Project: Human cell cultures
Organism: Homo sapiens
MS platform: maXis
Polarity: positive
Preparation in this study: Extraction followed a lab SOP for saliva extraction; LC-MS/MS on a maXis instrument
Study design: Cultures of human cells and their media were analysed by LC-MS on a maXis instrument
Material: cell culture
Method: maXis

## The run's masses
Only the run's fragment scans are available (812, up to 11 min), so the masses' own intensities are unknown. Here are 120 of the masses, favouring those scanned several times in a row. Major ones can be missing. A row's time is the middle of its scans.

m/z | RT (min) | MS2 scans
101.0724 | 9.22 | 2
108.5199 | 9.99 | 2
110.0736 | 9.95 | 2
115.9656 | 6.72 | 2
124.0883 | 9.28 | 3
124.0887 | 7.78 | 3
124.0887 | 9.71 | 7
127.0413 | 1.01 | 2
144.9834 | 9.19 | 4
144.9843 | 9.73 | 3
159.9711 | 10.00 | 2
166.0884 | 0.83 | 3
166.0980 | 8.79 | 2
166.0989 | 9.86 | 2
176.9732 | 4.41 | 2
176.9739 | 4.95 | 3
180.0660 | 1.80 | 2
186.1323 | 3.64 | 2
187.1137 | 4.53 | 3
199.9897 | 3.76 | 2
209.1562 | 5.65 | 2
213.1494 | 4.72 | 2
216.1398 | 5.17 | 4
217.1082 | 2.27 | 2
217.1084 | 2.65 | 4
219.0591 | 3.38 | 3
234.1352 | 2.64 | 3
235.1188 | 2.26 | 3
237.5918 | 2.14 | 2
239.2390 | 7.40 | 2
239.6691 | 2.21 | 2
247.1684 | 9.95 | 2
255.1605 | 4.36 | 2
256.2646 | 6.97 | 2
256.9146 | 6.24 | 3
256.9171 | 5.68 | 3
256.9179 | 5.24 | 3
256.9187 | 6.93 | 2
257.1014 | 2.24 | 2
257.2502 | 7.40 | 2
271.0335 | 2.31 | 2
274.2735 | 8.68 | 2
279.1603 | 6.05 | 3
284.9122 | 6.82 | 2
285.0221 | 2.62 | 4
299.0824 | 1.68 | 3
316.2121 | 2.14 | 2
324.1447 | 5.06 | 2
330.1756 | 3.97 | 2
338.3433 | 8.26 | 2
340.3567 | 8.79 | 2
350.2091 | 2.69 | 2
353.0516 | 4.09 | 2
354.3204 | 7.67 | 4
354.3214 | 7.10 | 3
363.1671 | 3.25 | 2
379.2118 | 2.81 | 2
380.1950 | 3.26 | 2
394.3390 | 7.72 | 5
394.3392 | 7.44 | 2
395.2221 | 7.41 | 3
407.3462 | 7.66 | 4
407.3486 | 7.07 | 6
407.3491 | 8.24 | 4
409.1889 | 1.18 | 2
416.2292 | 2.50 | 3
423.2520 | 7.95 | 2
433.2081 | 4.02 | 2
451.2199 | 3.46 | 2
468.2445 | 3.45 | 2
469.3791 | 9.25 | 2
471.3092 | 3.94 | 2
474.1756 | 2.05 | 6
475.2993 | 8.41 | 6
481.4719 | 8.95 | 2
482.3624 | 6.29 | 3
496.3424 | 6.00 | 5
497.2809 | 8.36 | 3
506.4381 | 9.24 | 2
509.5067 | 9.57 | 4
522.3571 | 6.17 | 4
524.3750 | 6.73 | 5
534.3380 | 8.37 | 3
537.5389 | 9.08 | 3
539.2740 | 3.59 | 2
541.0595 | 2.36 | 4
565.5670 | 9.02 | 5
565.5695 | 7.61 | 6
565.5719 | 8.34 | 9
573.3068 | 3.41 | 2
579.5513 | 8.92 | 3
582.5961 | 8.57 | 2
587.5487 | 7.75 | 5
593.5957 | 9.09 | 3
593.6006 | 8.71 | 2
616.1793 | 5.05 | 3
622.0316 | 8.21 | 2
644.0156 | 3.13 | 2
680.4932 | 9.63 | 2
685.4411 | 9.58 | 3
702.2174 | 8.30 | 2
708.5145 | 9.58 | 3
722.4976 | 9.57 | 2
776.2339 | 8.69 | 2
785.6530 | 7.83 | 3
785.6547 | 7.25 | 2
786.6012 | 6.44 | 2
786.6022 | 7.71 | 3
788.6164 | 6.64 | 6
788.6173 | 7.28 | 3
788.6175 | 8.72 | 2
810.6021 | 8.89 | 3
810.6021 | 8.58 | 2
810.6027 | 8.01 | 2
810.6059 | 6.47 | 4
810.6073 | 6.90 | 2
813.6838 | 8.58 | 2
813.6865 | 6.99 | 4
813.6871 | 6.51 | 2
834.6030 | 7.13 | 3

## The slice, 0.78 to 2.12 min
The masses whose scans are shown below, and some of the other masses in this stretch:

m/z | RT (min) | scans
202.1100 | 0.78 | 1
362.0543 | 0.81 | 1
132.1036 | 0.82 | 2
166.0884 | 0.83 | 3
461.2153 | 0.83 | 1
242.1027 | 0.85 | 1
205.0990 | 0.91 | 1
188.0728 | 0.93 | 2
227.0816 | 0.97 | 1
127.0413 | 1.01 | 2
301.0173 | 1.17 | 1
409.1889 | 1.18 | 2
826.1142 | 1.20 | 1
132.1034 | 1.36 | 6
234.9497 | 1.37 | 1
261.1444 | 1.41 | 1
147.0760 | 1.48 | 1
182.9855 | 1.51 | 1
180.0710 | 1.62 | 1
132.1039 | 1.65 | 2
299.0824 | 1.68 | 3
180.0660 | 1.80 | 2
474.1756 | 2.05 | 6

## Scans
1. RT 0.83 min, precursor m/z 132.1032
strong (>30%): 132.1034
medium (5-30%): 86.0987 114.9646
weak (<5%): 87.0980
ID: Ion formula C6H14NO2+; adduct and structure open.

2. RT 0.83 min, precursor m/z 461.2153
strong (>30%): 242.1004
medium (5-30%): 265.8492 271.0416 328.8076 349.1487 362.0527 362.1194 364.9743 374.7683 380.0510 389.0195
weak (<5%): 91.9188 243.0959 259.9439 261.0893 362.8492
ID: [2M+Na]+ of C9H17NO5, probably pantothenic acid, CC(C)(CO)C(O)C(=O)NCCC(=O)O. This ion alone may not settle the call.
Fragment ions: 242.1004 C9H17NNaO5+

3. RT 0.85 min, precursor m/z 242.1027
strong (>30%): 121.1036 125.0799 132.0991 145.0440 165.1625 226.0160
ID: Comes out with scan 2, and the two masses fit one molecule, C9H17NO5, as [2M+Na]+ there and [M+Na]+ here. So this ion is probably C9H17NNaO5+.

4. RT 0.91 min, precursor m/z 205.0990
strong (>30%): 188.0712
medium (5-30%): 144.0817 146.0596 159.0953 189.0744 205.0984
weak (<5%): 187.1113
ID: [M+H]+ of C11H12N2O2, probably Tryptophan, NC(Cc1c[nH]c2ccccc12)C(=O)O. Class: Indoles and derivatives.
Fragment ions: 205.0984 C11H13N2O2+ precursor; 188.0712 C11H10NO2+ loss of NH3; 146.0596 C9H8NO+ loss of C2H5NO; 144.0817 C10H10N+ loss of CH3NO2
Chance of each structure for C11H12N2O2 [M+H]+: Tryptophan, NC(Cc1c[nH]c2ccccc12)C(=O)O, p=82%; other, p=18%

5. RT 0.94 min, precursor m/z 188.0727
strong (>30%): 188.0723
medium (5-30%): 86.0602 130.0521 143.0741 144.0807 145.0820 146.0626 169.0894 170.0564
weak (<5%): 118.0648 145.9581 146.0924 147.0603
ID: Appears at about the same time as scan 4, and together they fit one molecule, C11H12N2O2, as [M+H]+ there and [M+H-NH3]+ here. That would make the ion C11H10NO2+.

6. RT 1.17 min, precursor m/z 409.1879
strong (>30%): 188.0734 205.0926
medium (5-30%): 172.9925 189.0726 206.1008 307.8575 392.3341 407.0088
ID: Tentative composition C22H25N4O4+.
Fragment ions: 205.0926 C6H13N4O4+; 189.0726 C15H9+; 188.0734 C11H10NO2+

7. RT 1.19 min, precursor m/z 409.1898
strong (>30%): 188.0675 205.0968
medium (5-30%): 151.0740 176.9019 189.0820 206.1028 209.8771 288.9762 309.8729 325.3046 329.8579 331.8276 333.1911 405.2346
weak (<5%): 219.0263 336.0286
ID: Tentatively Tryptophan, NC(Cc1c[nH]c2ccccc12)C(=O)O (C11H12N2O2, [2M+H]+). This ion alone may not settle the call.
Fragment ions: 205.0968 C11H13N2O2+; 188.0675 C6H10N3O4+

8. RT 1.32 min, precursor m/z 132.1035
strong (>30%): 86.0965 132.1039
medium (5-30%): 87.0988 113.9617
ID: C6H14NO2+; most likely C6H13NO2 as [M+H]+. No structure assigned. Class: Carboxylic acids and derivatives.
Fragment ions: 132.1039 C6H14NO2+ precursor; 86.0965 C5H12N+ loss of CH2O2
Chance of each structure for C6H13NO2 [M+H]+: Leucine, CC(C)CC(N)C(=O)O, p=31%; Isoleucine, CCC(C)C(N)C(=O)O, p=7%; other, p=62%

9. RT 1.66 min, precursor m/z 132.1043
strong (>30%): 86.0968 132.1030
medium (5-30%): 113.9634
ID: C6H14NO2+; most likely C6H13NO2 as [M+H]+. No structure assigned. A better scan would help confirm this.
Fragment ions: 132.1030 C6H14NO2+ precursor; 86.0968 C5H12N+ loss of CH2O2
Chance of each structure for C6H13NO2 [M+H]+: Isoleucine, CCC(C)C(N)C(=O)O, p=24%; Leucine, CC(C)CC(N)C(=O)O, p=4%; other, p=72%

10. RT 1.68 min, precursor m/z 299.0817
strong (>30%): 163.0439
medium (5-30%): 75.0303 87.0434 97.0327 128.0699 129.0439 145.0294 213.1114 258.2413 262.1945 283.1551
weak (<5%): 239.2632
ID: [M+H]+ of C11H14N4O4S, probably 5'-Methylthioinosine, CSCC1OC(n2cnc3c(=O)[nH]cnc32)C(O)C1O. Class: 5'-deoxyribonucleosides.
Fragment ions: 163.0439 C6H11O3S+ from *C1OC(CSC)C(O)C1O; 145.0294 C9H5O2+; 129.0439 C8H5N2+; 87.0434 C4H7O2+
Chance of each structure for C11H14N4O4S [M+H]+: 5'-Methylthioinosine, CSCC1OC(n2cnc3c(=O)[nH]cnc32)C(O)C1O, p=77%; other, p=23%

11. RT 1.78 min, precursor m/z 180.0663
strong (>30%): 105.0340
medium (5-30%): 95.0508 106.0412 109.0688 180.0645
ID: Ion formula C9H10NO3+; adduct and structure open. Class: Benzene and substituted derivatives.
Fragment ions: 180.0645 C9H10NO3+ precursor; 105.0340 C7H5O+ loss of C2H5NO2; 95.0508 C6H7O+ loss of C3H3NO2

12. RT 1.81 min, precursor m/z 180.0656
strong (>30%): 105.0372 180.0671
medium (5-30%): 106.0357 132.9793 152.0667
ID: Ion formula C9H10NO3+; adduct and structure open. A better scan would help confirm this. Some main peaks are unassigned, so the spectrum may be mixed.

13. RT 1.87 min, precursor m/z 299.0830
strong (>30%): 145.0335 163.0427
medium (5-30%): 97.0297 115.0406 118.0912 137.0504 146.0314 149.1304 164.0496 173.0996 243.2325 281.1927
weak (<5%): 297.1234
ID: Tentatively 5'-Methylthioinosine, CSCC1OC(n2cnc3c(=O)[nH]cnc32)C(O)C1O or a related isomer (C11H14N4O4S, [M+H]+).
Fragment ions: 164.0496 C4H10N3O2S+; 163.0427 C6H11O3S+; 145.0335 C6H9O2S+; 115.0406 C5H7O3+; 97.0297 C5H5O2+
Chance of each structure for C11H14N4O4S [M+H]+: 5'-Methylthioinosine, CSCC1OC(n2cnc3c(=O)[nH]cnc32)C(O)C1O, p=25%; CSC1OC(Cn2cnc3c(=O)[nH]cnc32)C(O)C1O, p=4%; CSC1C(O)C(CO)OC1n1cnc2c(=O)[nH]cnc21, p=3%; other, p=68%

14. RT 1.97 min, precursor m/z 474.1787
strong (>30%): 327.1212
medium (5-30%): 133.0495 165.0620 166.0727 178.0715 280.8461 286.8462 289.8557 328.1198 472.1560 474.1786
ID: [M+H]+ of C20H23N7O7; probably Folinic acid, Nc1nc(=O)c2c([nH]1)NCC(CNc1ccc(C(=O)NC(CCC(=O)O)C(=O)O)cc1)N2C=O or a near isomer.
Fragment ions: 474.1786 C20H24N7O7+ precursor; 133.0495 C5H9O4+

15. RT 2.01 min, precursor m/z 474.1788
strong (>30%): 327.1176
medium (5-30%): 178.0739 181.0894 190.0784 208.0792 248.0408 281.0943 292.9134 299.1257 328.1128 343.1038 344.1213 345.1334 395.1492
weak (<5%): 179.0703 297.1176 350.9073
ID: Tentatively Folinic acid, Nc1nc(=O)c2c([nH]1)NCC(CNc1ccc(C(=O)NC(CCC(=O)O)C(=O)O)cc1)N2C=O (C20H23N7O7, [M+H]+).
Fragment ions: 395.1492 C19H19N6O4+ loss of CH5NO3; 345.1334 C15H17N6O4+; 344.1213 C12H18N5O7+; 328.1128 C13H18N3O7+; 327.1176 C14H19N2O7+; 281.0943 C16H13N2O3+; 178.0739 C7H8N5O+
Chance of each structure for C20H23N7O7 [M+H]+: Folinic acid, Nc1nc(=O)c2c([nH]1)NCC(CNc1ccc(C(=O)NC(CCC(=O)O)C(=O)O)cc1)N2C=O, p=69%; 10-Formyltetrahydrofolate, Nc1nc2c(c(=O)[nH]1)NC(CN(C=O)c1ccc(C(=O)NC(CCC(=O)O)C(=O)O)cc1)CN2, p=6%; CN1C(=O)c2nc(N)nc(=O)n2CC1CNc1ccc(C(=O)NC(CCC(=O)O)C(=O)O)cc1, p=5%; Nc1nc(O)c2c(n1)NC(CNc1ccc(C(=O)NC(CCC(=O)O)C(=O)O)cc1)CN2C=O, p=5%; other, p=15%

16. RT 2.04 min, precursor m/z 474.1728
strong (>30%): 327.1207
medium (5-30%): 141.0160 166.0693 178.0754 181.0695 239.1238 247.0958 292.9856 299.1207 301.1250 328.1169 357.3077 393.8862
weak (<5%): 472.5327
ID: Tentatively Folinic acid, Nc1nc(=O)c2c([nH]1)NCC(CNc1ccc(C(=O)NC(CCC(=O)O)C(=O)O)cc1)N2C=O or a related isomer (C20H23N7O7, [M+H]+).
Fragment ions: 328.1169 C14H14N7O3+; 301.1250 C10H17N6O5+
Chance of each structure for C20H23N7O7 [M+H]+: Folinic acid, Nc1nc(=O)c2c([nH]1)NCC(CNc1ccc(C(=O)NC(CCC(=O)O)C(=O)O)cc1)N2C=O, p=39%; 10-Formyltetrahydrofolate, Nc1nc2c(c(=O)[nH]1)NC(CN(C=O)c1ccc(C(=O)NC(CCC(=O)O)C(=O)O)cc1)CN2, p=22%; other, p=39%

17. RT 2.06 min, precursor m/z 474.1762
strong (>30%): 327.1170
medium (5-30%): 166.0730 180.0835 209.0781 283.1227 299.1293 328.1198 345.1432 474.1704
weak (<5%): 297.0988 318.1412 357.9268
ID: [M+H]+ of C20H23N7O7. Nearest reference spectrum Folinic acid, N=c1nc(O)c2c([nH]1)NCC(CNc1ccc(C(=O)NC(CCC(=O)O)C(=O)O)cc1)N2C=O; the fit is partial, so an isomer is as likely. Belongs to Pteridines and derivatives.
Fragment ions: 474.1704 C20H24N7O7+ precursor; 327.1170 C14H19N2O7+

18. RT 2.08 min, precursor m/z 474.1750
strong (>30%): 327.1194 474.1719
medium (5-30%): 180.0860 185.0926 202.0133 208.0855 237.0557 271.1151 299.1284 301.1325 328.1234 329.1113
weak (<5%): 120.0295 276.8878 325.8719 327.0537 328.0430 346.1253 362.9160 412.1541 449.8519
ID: Tentatively Folinic acid, Nc1nc(=O)c2c([nH]1)NCC(CNc1ccc(C(=O)NC(CCC(=O)O)C(=O)O)cc1)N2C=O (C20H23N7O7, [M+H]+). Class: Carboxylic acids and derivatives.
Fragment ions: 474.1719 C20H24N7O7+ precursor; 271.1151 C9H15N6O4+; 185.0926 C8H13N2O3+
Chance of each structure for C20H23N7O7 [M+H]+: Folinic acid, Nc1nc(=O)c2c([nH]1)NCC(CNc1ccc(C(=O)NC(CCC(=O)O)C(=O)O)cc1)N2C=O, p=53%; CN1C(=O)c2nc(N)nc(=O)n2CC1CNc1ccc(C(=O)NC(CCC(=O)O)C(=O)O)cc1, p=13%; Nc1nc(O)c2c(n1)NC(CNc1ccc(C(=O)NC(CCC(=O)O)C(=O)O)cc1)CN2C=O, p=7%; Nc1nc2c(c(=O)n1C=O)NC(CNc1ccc(C(=O)NC(CCC(=O)O)C(=O)O)cc1)CN2, p=4%; 10-Formyltetrahydrofolate, Nc1nc2c(c(=O)[nH]1)NC(CN(C=O)c1ccc(C(=O)NC(CCC(=O)O)C(=O)O)cc1)CN2, p=4%; other, p=19%

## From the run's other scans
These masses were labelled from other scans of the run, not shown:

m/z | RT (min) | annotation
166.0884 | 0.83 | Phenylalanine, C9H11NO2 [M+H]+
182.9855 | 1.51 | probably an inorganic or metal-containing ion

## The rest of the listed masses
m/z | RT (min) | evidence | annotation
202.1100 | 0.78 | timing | probably [M+H-H2O]+ of the molecule that gives 461.2153 (likely pantothenic acid)
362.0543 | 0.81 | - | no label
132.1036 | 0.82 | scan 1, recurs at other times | probably C6H14NO2+ (perhaps background, or a peak's tail)
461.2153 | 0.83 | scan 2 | likely pantothenic acid, C9H17NO5 [2M+Na]+
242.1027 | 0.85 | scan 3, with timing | probably [M+Na]+ of the molecule that gives 461.2153 (likely pantothenic acid)
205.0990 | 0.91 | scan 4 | likely Tryptophan, C11H12N2O2 [M+H]+
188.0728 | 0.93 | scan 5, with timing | probably [M+H-NH3]+ of the molecule that gives 205.0990 (likely Tryptophan)
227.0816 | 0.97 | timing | probably [M+Na]+ of the molecule that gives 205.0990 (likely Tryptophan)
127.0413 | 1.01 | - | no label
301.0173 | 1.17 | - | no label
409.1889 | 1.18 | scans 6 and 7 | tentatively Tryptophan, C11H12N2O2 [2M+H]+
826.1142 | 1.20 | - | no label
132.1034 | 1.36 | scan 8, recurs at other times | probably C6H13NO2 [M+H]+ (perhaps background, or a peak's tail)
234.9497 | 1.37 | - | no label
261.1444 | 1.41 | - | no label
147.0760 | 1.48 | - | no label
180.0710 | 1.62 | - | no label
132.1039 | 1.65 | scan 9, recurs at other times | probably C6H13NO2 [M+H]+ (perhaps background, or a peak's tail)
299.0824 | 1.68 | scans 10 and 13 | likely 5'-Methylthioinosine, C11H14N4O4S [M+H]+
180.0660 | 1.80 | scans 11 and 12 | C9H10NO3+
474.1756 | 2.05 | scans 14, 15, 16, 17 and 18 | likely Folinic acid or an isomer, C20H23N7O7 [M+H]+

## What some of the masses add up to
- At 0.83 min, 3 masses probably come from one molecule, likely pantothenic acid (C9H17NO5): 461.2153 [2M+Na]+, 242.1027 [M+Na]+ and 202.1100 [M+H-H2O]+.
- At 0.91 min, 3 masses probably come from one molecule, likely Tryptophan (C11H12N2O2): 205.0990 [M+H]+, 227.0816 [M+Na]+ and 188.0728 [M+H-NH3]+.